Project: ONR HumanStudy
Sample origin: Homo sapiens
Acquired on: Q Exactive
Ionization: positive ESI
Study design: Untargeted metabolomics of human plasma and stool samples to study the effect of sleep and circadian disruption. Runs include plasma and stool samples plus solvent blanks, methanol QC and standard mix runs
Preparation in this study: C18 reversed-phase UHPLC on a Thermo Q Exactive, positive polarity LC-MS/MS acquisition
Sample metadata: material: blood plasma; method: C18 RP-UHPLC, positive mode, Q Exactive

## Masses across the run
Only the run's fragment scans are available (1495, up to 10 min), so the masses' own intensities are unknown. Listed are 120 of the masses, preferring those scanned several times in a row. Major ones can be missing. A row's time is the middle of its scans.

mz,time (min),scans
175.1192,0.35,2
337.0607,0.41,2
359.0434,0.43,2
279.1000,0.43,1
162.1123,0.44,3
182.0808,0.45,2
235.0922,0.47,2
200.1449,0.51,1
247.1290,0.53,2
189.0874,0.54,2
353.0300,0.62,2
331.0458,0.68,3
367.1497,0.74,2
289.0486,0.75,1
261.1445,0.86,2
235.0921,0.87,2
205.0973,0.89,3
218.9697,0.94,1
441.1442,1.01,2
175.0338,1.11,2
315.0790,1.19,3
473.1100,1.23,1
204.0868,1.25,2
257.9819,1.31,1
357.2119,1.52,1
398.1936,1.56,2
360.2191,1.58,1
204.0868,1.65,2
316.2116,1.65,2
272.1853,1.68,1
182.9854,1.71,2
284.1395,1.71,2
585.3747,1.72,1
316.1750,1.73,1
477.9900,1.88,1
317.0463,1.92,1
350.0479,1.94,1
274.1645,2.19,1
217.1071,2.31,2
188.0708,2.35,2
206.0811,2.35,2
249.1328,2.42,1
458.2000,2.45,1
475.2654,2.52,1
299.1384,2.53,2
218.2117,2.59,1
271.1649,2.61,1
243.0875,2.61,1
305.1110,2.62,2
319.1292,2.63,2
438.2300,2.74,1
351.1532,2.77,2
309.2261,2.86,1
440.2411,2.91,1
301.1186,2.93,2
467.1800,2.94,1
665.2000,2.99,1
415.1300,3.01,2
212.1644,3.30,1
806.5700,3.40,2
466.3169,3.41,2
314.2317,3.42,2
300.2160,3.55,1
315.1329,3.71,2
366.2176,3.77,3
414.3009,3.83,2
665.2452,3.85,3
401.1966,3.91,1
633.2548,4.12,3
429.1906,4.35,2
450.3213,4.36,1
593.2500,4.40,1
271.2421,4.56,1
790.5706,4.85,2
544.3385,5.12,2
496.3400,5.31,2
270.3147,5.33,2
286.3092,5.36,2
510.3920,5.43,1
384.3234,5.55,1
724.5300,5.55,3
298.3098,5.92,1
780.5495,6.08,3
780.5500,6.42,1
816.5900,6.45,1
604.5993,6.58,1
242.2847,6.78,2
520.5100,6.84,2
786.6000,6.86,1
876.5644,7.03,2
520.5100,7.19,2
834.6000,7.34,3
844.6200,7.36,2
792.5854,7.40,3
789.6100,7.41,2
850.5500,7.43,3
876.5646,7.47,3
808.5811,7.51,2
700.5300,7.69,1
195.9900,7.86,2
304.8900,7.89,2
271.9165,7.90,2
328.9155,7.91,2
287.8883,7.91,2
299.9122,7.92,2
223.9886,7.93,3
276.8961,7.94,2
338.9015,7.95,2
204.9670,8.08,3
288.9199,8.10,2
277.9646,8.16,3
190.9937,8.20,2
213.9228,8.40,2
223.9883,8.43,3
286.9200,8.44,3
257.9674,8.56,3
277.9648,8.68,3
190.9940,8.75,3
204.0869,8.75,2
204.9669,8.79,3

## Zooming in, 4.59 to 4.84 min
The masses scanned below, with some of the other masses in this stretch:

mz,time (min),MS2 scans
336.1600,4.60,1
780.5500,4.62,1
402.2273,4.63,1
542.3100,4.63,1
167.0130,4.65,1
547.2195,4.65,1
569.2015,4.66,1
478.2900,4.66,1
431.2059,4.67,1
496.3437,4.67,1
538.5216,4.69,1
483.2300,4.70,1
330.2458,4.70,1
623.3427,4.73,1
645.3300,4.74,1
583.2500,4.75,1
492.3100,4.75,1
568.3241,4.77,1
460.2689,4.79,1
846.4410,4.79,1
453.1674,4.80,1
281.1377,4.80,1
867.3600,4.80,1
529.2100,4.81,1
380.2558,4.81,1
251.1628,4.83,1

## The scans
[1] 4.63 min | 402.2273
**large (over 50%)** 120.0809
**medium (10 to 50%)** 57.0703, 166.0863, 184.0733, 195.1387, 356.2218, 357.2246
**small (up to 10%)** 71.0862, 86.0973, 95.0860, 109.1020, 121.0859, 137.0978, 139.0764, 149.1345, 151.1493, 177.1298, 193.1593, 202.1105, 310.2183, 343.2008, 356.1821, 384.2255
Likely formula C23H31NO5 ([M+H]+, ion C23H32NO5+). (p = 0.86). Class: Carboxylic acids and derivatives.
Peak assignments: 57.0703 C4H9+; 86.0973 C5H12N+; 95.0860 C7H11+; 120.0809 C8H10N+; 166.0863 C9H12NO2+; 195.1387 C12H19O2+; 356.2218 C22H30NO3+ (CH2O2 lost)

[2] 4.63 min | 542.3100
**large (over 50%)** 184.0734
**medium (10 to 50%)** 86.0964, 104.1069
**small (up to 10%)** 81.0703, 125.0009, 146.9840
Tentative composition C24H49NO10P+. A better scan would help confirm this. (p = 0.66).
Peak assignments: 86.0964 C5H12N+; 104.1069 C5H14NO+; 146.9840 C4H4O4P+; 184.0734 C5H15NO4P+

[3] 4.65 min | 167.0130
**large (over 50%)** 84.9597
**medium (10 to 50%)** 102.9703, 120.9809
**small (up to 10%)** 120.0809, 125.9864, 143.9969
Reads as inorganic or metal-containing ion. (p = 0.80)

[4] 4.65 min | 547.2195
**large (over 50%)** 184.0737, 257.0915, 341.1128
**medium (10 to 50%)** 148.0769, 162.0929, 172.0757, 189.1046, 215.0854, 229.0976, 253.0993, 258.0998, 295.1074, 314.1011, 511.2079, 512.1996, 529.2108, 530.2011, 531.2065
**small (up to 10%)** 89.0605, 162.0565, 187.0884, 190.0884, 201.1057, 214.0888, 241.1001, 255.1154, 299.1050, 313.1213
Precursor loses H2O to 529.2108. Fragments with one fitting formula: 89.0605 C4H9O2+. No confident formula. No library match.

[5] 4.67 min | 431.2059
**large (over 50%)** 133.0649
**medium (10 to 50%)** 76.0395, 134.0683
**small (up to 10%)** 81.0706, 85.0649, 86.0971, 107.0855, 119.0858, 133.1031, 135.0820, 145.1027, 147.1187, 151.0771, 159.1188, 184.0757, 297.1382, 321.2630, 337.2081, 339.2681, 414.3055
Composition C24H31O7+; not identified further. A better scan would help confirm this. (p = 0.93).
Peak assignments: 85.0649 C5H9O+; 107.0855 C8H11+; 119.0858 C9H11+; 133.0649 C9H9O+

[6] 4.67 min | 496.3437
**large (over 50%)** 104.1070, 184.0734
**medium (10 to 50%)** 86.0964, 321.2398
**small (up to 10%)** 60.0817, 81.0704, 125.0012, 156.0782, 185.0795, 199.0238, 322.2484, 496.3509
Fragments with one fitting formula: 104.1070 C5H14NO+, 86.0964 C5H12N+. Often a marker: 104.1070 (choline); isomers are possible. No confident formula. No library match.

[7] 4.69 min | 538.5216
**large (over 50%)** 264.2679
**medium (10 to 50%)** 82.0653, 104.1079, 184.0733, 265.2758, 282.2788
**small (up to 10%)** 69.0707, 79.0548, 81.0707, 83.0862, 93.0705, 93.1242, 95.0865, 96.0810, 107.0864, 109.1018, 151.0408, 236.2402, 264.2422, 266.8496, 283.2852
[M+H]+ of Cer 18:1;O2/16:0, C34H67NO3 (rule-based lipid annotation). Double-bond positions are not determined.
Peak assignments: 81.0707 C6H9+; 82.0653 C5H8N+; 264.2679 C18H34N+; 282.2788 C18H36NO+

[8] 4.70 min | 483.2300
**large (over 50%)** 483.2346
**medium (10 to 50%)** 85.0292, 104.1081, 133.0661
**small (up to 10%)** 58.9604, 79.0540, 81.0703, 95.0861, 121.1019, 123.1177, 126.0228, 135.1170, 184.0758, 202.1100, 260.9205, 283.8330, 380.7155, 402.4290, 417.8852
Fragments with one fitting formula: 135.1170 C10H15+, 123.1177 C9H15+, 121.1019 C9H13+, 95.0861 C7H11+, 85.0292 C4H5O2+, 81.0703 C6H9+, 79.0540 C6H7+. No confident formula. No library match.

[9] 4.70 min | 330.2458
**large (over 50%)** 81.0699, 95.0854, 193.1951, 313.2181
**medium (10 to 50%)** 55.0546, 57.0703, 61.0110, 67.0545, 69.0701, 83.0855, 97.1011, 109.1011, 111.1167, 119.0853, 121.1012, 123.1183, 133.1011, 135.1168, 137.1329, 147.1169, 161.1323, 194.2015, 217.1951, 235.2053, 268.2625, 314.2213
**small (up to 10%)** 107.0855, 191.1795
Precursor loses NH3 to 313.2181. Fragments with one fitting formula: 137.1329 C10H17+, 121.1012 C9H13+, 119.0853 C9H11+, 111.1167 C8H15+, 109.1011 C8H13+, 107.0855 C8H11+, 97.1011 C7H13+, 95.0854 C7H11+, 83.0855 C6H11+, 81.0699 C6H9+, 69.0701 C5H9+, 67.0545 C5H7+, 57.0703 C4H9+, 55.0546 C4H7+. Ranked ion formulas (unconfirmed): C18H36NO2S+, score 0.42. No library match.

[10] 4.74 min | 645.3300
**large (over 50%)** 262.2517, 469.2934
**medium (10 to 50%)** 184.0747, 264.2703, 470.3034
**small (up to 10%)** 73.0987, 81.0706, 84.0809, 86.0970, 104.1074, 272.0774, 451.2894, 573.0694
Fragments with one fitting formula: 104.1074 C5H14NO+, 86.0970 C5H12N+, 84.0809 C5H10N+, 81.0706 C6H9+. No confident formula. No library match.

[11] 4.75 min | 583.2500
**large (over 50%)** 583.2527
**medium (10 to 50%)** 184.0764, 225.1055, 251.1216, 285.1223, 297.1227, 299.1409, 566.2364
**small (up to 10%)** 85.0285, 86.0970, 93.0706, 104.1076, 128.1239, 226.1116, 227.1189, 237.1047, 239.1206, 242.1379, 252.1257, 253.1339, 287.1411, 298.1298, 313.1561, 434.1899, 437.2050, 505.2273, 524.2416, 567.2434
Fragments with one fitting formula: 104.1076 C5H14NO+, 93.0706 C7H9+, 86.0970 C5H12N+, 85.0285 C4H5O2+. Often a marker: 104.1076 (choline); isomers are possible. No confident formula. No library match.

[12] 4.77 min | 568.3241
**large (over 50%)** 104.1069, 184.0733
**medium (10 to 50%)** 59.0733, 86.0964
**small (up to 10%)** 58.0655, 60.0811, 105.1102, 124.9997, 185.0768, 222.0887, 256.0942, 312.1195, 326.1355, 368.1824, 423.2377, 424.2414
A weak lead: PC 18:1;O2, C26H50NO10P, [M+H]+. (p = 0.66).
Peak assignments: 58.0655 C3H8N+; 86.0964 C5H12N+; 104.1069 C5H14NO+; 124.9997 C2H6O4P+; 184.0733 C5H15NO4P+; 312.1195 C11H23NO7P+; 423.2377 C23H35O7+

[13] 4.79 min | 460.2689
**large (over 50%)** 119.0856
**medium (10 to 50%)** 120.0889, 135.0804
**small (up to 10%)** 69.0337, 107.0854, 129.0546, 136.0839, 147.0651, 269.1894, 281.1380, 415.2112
Likely formula C26H34O6 ([M+NH4]+, ion C26H38NO6+). A better scan would help confirm this. (p = 0.71).
Peak assignments: 107.0854 C8H11+; 119.0856 C9H11+; 135.0804 C9H11O+

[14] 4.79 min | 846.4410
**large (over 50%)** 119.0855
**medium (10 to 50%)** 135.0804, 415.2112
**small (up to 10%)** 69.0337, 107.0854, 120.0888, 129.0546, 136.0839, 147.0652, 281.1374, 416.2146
Tentative composition C48H64NO12+. This ion alone may not settle the call. (p = 0.69).
Peak assignments: 107.0854 C8H11+; 119.0855 C9H11+; 135.0804 C9H11O+; 281.1374 C15H21O5+; 415.2112 C24H31O6+

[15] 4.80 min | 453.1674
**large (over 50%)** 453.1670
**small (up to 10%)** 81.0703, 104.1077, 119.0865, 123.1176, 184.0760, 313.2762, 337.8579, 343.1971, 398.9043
Fragments with one fitting formula: 123.1176 C9H15+, 104.1077 C5H14NO+, 81.0703 C6H9+. Often a marker: 104.1077 (choline); isomers are possible. No confident formula. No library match.

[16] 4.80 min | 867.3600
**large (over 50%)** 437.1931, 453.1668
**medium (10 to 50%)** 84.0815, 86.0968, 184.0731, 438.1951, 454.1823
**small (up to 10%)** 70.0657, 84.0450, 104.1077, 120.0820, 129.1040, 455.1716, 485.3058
Fragments with one fitting formula: 104.1077 C5H14NO+, 86.0968 C5H12N+, 84.0815 C5H10N+, 70.0657 C4H8N+. No confident formula. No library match.

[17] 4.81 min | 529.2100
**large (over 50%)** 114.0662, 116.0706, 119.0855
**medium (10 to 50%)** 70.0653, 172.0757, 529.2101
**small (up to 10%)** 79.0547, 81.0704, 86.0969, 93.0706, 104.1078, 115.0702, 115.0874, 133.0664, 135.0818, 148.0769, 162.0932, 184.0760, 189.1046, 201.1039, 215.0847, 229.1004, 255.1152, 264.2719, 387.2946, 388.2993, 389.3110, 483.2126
Fragments with one fitting formula: 119.0855 C9H11+, 116.0706 C5H10NO2+, 81.0704 C6H9+, 70.0653 C4H8N+. Often a marker: 70.0653 (proline immonium); isomers are possible. No confident formula. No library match.

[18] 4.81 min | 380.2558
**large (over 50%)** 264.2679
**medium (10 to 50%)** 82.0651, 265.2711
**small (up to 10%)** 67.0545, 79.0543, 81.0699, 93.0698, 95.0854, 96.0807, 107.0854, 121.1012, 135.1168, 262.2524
Probably SPBP 18:1;O2, C18H38NO5P, as [M+H]+.

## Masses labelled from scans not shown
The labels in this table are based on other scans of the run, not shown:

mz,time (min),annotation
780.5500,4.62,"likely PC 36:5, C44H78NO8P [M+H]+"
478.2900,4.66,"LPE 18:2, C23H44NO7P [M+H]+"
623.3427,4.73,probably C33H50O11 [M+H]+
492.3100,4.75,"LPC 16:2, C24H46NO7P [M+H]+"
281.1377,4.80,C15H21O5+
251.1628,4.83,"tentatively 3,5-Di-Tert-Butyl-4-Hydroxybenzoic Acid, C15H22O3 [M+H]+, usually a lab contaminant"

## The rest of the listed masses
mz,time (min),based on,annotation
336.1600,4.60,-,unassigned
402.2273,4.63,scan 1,probably C23H31NO5 [M+H]+
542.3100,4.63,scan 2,tentatively C24H49NO10P+
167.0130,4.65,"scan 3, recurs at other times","probably an inorganic or metal-containing ion (perhaps background, or a peak's tail)"
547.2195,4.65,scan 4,unassigned
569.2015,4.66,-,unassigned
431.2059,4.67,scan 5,probably C24H31O7+
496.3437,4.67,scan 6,unassigned
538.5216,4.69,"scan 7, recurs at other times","Cer 18:1;O2/16:0, C34H67NO3 [M+H]+ (perhaps background, or a peak's tail)"
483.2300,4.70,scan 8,unassigned
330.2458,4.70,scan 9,unassigned
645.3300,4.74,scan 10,unassigned
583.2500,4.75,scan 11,unassigned
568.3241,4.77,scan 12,"tentatively PC 18:1;O2, C26H50NO10P [M+H]+"
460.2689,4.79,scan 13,probably C26H34O6 [M+NH4]+
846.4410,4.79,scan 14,tentatively C48H64NO12+
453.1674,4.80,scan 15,unassigned
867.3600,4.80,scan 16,unassigned
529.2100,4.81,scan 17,unassigned
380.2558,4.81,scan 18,"likely SPBP 18:1;O2, C18H38NO5P [M+H]+"